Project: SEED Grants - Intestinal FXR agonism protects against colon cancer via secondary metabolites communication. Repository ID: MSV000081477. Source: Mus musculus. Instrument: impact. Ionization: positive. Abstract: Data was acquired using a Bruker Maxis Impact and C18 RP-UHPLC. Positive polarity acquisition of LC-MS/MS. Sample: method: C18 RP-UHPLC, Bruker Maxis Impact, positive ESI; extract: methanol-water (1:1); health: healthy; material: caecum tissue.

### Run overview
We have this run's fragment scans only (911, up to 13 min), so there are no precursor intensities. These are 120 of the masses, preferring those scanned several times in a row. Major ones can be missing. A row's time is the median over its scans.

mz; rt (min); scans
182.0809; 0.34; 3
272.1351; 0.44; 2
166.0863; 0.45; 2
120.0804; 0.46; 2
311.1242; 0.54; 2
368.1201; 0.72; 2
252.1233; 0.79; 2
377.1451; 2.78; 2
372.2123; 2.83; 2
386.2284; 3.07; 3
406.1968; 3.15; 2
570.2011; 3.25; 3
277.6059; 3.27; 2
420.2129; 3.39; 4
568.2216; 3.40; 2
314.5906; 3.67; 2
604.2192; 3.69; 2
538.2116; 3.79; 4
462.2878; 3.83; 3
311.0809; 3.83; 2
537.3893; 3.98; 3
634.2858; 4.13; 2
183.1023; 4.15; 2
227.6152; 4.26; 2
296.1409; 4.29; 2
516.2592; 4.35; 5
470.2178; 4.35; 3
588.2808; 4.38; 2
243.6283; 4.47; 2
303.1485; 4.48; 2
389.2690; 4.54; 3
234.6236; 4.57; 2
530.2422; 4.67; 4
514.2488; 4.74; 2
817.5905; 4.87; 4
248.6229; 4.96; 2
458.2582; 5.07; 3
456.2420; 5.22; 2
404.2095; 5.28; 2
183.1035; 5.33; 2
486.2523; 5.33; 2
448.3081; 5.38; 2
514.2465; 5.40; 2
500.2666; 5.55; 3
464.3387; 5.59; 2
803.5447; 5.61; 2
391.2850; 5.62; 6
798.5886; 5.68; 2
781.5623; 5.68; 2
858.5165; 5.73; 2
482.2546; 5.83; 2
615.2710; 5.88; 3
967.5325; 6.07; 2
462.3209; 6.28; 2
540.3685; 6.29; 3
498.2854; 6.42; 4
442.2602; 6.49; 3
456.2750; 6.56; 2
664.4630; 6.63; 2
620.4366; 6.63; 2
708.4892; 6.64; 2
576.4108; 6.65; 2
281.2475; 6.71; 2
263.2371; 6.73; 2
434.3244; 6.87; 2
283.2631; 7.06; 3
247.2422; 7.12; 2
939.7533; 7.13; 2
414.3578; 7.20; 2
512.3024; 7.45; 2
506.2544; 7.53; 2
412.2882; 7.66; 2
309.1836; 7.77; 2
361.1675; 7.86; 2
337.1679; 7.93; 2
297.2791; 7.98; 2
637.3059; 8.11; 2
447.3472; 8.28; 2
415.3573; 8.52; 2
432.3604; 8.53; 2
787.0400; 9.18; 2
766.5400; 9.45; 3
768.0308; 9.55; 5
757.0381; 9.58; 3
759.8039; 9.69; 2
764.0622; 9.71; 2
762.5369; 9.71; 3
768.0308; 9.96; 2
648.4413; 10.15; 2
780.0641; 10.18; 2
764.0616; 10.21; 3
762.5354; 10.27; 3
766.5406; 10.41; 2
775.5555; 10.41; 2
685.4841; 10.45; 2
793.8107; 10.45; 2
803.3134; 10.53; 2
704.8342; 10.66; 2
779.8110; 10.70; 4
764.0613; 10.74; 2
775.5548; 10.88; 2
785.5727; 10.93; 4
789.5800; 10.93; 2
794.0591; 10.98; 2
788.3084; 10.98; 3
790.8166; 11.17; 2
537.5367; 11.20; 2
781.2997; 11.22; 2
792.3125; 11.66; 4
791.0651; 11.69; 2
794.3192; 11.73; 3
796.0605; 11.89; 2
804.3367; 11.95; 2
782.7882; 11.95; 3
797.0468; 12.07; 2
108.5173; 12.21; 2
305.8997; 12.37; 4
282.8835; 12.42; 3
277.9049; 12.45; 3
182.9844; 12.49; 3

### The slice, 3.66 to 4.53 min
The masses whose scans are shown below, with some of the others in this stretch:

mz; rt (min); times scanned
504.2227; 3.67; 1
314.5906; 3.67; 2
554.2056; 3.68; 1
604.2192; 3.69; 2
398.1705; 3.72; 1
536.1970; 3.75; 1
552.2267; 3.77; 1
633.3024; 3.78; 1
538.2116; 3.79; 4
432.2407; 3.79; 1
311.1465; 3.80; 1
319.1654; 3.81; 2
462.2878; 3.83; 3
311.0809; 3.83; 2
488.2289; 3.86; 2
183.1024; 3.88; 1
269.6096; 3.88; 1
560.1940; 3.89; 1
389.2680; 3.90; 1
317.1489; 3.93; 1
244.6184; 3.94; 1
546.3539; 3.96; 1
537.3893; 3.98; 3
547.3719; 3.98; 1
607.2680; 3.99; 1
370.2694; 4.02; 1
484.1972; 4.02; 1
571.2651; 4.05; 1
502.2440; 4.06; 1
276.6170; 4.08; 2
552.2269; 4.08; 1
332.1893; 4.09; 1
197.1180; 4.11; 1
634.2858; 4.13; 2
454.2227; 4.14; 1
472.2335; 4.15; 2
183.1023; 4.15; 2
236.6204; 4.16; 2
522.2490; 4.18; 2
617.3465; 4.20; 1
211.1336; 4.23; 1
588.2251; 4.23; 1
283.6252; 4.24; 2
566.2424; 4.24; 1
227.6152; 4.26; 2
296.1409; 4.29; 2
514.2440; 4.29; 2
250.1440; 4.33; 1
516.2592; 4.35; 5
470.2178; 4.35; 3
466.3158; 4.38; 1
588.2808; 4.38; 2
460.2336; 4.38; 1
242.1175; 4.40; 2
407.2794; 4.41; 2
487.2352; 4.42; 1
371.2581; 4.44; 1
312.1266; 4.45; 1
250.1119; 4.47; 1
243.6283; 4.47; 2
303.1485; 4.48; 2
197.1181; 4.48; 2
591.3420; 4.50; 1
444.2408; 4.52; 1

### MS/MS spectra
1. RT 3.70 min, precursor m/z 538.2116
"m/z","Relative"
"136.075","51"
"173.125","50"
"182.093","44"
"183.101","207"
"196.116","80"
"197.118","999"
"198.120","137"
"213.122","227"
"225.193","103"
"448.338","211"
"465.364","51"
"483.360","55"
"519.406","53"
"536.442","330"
Ion formula probably C22H36NO14+. This scan alone may not settle the call.

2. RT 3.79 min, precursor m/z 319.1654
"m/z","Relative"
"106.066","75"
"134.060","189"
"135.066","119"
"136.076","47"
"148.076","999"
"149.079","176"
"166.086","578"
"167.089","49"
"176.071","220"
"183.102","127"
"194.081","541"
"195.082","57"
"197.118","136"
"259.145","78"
Ion C17H23N2O4+, likely [M+H]+ of C17H22N2O4; structure open.

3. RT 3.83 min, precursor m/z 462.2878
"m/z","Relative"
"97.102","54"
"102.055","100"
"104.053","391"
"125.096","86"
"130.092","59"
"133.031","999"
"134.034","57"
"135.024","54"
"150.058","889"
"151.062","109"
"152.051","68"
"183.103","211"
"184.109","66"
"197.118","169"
Ion formula probably C23H44NO6S+. This scan alone may not settle the call.

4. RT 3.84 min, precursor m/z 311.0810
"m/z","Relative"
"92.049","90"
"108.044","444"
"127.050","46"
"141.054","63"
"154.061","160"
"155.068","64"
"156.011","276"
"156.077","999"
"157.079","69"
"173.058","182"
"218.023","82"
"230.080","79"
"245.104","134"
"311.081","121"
Likely Sulfadimethoxine, COc1cc(NS(=O)(=O)c2ccc(N)cc2)nc(OC)n1 (C12H14N4O4S, [M+H]+). Likely class: Benzene and substituted derivatives.
Candidates for C12H14N4O4S [M+H]+, with the chance of each:
- 78% Sulfadimethoxine, COc1cc(NS(=O)(=O)c2ccc(N)cc2)nc(OC)n1
- 9% sulphamoprine, COc1cc(OC)nc(NS(=O)(=O)c2ccc(N)cc2)n1
- 5% Sulfadoxine, COc1ncnc(NS(=O)(=O)c2ccc(N)cc2)c1OC
- 8% none of these

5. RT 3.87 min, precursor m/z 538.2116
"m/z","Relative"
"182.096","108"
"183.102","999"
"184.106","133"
Ion formula probably C22H36NO14+. This scan alone may not settle the call.

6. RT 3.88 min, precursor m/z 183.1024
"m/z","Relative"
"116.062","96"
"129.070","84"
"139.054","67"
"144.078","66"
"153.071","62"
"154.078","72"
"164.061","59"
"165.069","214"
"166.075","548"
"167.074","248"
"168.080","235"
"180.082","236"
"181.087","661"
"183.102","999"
Precursor loses NH3 to 166.075, 3 H2O to 129.070. Small ions: 129.070 C10H9+. No confident formula. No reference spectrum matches.

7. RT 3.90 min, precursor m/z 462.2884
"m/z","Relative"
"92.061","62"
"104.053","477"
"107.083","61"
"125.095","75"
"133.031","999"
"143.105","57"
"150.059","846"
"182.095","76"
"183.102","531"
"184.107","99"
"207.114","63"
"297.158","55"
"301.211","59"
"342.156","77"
Ion formula probably C23H44NO6S+. This scan alone may not settle the call.

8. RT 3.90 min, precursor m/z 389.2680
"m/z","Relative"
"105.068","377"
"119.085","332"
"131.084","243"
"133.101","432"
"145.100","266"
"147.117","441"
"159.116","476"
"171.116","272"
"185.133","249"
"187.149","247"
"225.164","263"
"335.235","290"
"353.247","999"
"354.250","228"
Composition C24H37O4+; not identified further.
Candidates, with the chance of each:
- 10% 3alpha,6beta,7beta-Trihydroxy-5beta-chol-22-en-24-oic Acid, CC(C=CC(=O)O)C1CCC2C3C(O)C(O)C4CC(O)CCC4(C)C3CCC12C as [M+H-H2O]+
- 7% CC(C=CC(=O)O)C1CCC2C3C(=O)CC4CC(O)CCC4(C)C3CCC12C as [M+H]+
- 83% none of these

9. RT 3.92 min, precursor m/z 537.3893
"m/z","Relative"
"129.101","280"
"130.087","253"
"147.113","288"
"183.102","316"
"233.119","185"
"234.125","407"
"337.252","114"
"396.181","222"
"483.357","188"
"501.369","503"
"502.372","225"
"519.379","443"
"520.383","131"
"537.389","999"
Ion C30H53N2O6+, likely [M+H]+ of C30H52N2O6; structure open.

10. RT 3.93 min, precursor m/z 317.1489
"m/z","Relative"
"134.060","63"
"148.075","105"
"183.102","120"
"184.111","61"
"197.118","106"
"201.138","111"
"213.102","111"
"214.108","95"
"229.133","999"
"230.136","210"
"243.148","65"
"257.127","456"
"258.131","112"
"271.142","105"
Ion C17H21N2O4+, likely [M+H]+ of C17H20N2O4; structure open.

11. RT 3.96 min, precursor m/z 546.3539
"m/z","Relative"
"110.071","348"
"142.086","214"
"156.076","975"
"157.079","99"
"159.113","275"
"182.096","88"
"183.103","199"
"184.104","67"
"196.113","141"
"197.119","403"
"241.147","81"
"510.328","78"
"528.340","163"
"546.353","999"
Ion C30H48N3O6+, likely [M+H]+ of C30H47N3O6; structure open.

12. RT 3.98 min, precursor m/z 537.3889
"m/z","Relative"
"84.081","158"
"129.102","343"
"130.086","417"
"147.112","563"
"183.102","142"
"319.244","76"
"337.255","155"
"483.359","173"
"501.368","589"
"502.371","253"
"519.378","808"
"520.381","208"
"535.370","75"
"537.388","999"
Ion C30H53N2O6+, likely [M+H]+ of C30H52N2O6; structure open.

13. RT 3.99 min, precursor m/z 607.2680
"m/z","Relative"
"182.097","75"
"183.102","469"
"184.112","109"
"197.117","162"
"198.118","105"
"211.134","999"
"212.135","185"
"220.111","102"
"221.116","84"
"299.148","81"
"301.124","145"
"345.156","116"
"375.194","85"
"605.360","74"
No confident formula. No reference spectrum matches.

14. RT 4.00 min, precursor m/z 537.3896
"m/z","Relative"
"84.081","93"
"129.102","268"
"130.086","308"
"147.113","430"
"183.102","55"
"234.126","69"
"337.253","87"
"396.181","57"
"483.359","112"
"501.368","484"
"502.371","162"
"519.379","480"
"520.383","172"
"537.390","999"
Ion C30H53N2O6+, likely [M+H]+ of C30H52N2O6; structure open. Likely class: Steroids and steroid derivatives.

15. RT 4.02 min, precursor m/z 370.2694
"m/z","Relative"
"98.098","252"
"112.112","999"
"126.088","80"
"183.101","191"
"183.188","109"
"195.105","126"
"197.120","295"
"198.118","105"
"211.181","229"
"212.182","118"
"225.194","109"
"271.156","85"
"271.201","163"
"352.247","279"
Small ions: 112.112 C7H14N+. No confident formula. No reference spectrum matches.

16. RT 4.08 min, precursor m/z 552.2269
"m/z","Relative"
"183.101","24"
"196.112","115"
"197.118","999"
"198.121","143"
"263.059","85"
Ion formula probably C23H38NO14+. This scan alone may not settle the call.

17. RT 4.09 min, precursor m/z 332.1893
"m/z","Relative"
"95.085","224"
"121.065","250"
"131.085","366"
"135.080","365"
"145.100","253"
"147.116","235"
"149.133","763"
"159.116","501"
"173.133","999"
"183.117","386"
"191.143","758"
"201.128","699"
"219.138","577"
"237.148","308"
Composition C16H30NO4S+; not identified further.

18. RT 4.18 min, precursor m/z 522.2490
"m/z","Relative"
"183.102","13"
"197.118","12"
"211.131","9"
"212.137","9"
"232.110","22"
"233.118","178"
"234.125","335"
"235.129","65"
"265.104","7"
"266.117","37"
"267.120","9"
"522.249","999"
Candidate ion formulas, none certain: C25H41NNaO7S+ 0.10. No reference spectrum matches.

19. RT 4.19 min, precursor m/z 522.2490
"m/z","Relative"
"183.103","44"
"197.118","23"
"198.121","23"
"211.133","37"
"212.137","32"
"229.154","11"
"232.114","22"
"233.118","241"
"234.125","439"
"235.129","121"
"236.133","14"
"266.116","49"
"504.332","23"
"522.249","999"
Candidate ion formulas, none certain: C25H41NNaO7S+ 0.11. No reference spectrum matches.

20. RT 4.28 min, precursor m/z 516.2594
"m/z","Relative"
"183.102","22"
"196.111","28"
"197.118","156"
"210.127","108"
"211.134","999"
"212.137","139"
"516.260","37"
Ion formula probably C28H38NO8+. This scan alone may not settle the call.

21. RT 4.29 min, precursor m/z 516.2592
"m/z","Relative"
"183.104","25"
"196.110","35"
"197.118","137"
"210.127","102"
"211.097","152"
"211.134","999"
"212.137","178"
Ion formula probably C28H38NO8+. This scan alone may not settle the call.

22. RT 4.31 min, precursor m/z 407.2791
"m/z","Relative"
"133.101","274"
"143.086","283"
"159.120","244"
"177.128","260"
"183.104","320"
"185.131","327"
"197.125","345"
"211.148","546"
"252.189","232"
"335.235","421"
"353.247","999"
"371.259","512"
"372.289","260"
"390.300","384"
Composition C24H39O5+; not identified further. Likely class: Steroids and steroid derivatives.
Candidates for C24H38O5 [M+H]+, with the chance of each:
- 7% 3-Dehydrocholic acid, CC(CCC(=O)O)C1CCC2C3C(O)CC4CC(=O)CCC4(C)C3CC(O)C12C
- 6% 3beta,7alpha,12alpha-Trihydroxychol-5-en-24-oic Acid, CC(CCC(=O)O)C1CCC2C3C(O)C=C4CC(O)CCC4(C)C3CC(O)C12C
- 87% none of these

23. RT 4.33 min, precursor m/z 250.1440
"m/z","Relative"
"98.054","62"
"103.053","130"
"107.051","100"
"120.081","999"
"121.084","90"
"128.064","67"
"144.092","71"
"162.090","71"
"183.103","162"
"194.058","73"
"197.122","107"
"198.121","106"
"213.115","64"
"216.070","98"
Composition C14H20NO3+; not identified further. Likely class: Carboxylic acids and derivatives.

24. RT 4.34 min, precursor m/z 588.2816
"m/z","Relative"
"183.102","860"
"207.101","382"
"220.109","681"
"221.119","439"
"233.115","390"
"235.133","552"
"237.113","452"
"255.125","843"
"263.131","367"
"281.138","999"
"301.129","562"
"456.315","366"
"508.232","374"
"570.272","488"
Precursor loses H2O to 570.272. No confident formula. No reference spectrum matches.

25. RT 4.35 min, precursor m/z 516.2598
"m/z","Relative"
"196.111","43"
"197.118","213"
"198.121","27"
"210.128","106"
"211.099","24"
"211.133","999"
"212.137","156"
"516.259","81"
Ion formula probably C28H38NO8+. This scan alone may not settle the call.

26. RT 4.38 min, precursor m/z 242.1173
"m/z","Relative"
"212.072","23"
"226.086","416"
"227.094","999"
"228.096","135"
Ion C15H16NO2+, likely [M+H]+ of C15H15NO2; structure open.
Candidates for C15H15NO2 [M+H]+, with the chance of each:
- 16% CC1(C)CCc2c1nc1ccccc1c2C(=O)O
- 84% none of these

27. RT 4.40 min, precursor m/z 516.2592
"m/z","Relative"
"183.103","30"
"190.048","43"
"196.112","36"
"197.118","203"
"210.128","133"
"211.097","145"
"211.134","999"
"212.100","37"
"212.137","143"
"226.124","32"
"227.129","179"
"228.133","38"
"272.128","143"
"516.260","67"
Ion formula probably C28H38NO8+. This scan alone may not settle the call.

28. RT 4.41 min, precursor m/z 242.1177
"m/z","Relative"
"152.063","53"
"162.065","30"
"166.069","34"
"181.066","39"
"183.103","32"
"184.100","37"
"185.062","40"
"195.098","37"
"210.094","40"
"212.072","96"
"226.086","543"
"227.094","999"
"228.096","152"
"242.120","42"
Candidate ion formulas, none certain: C15H16NO2+ 0.90. If right, neutral C15H15NO2, [M+H]+. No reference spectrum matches.

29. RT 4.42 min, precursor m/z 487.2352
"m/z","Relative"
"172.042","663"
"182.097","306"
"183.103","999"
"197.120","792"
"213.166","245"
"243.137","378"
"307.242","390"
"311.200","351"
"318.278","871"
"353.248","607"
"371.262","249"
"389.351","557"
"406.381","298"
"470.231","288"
Precursor loses C6H8O6 to 311.200. Ion formula probably C24H39O8S+. This scan alone may not settle the call.

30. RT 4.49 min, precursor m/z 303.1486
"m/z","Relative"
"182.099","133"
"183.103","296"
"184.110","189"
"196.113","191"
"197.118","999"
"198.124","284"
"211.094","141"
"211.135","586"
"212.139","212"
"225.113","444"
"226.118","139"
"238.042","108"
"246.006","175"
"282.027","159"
Ion formula probably C20H19N2O+. Much of the strong signal is not assigned to this ion.

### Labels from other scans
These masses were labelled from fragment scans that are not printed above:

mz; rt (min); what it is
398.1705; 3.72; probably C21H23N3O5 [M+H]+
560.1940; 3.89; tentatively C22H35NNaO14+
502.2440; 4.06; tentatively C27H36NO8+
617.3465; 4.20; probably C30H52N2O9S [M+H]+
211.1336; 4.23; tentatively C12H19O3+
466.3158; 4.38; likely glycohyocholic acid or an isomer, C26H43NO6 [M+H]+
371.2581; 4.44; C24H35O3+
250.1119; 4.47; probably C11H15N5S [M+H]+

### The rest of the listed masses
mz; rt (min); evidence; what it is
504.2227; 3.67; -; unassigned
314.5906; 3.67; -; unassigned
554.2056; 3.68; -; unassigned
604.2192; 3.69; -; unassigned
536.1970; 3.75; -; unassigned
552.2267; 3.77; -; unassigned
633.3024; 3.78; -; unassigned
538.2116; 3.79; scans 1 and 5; tentatively C22H36NO14+
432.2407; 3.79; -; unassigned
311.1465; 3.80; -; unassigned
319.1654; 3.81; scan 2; probably C17H22N2O4 [M+H]+
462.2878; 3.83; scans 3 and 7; tentatively C23H44NO6S+
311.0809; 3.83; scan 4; likely Sulfadimethoxine, C12H14N4O4S [M+H]+, often an added standard
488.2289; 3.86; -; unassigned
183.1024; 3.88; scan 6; unassigned
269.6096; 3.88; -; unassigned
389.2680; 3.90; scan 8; C24H37O4+
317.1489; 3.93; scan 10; probably C17H20N2O4 [M+H]+
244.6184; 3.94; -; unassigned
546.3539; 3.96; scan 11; probably C30H47N3O6 [M+H]+
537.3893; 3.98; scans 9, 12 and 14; probably C30H52N2O6 [M+H]+
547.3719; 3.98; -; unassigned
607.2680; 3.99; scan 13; unassigned
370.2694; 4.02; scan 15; unassigned
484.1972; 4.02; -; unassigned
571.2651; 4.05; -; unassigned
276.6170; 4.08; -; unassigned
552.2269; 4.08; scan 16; tentatively C23H38NO14+
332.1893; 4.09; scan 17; C16H30NO4S+
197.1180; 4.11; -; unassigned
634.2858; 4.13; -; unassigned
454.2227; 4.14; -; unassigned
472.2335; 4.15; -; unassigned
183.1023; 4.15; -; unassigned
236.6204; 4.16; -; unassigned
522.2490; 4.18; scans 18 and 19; unassigned
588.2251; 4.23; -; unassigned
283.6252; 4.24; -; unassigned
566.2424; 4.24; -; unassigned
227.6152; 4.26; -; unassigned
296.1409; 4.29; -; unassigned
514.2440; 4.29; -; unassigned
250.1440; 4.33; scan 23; C14H20NO3+
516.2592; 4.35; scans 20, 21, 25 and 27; tentatively C28H38NO8+
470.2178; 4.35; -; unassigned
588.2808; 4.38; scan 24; unassigned
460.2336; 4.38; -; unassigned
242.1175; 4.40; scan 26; probably C15H15NO2 [M+H]+
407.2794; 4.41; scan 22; C24H39O5+
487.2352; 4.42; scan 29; tentatively C24H39O8S+
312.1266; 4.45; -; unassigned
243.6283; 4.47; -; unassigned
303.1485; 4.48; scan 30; tentatively C20H19N2O+ (the spectrum may be mixed)
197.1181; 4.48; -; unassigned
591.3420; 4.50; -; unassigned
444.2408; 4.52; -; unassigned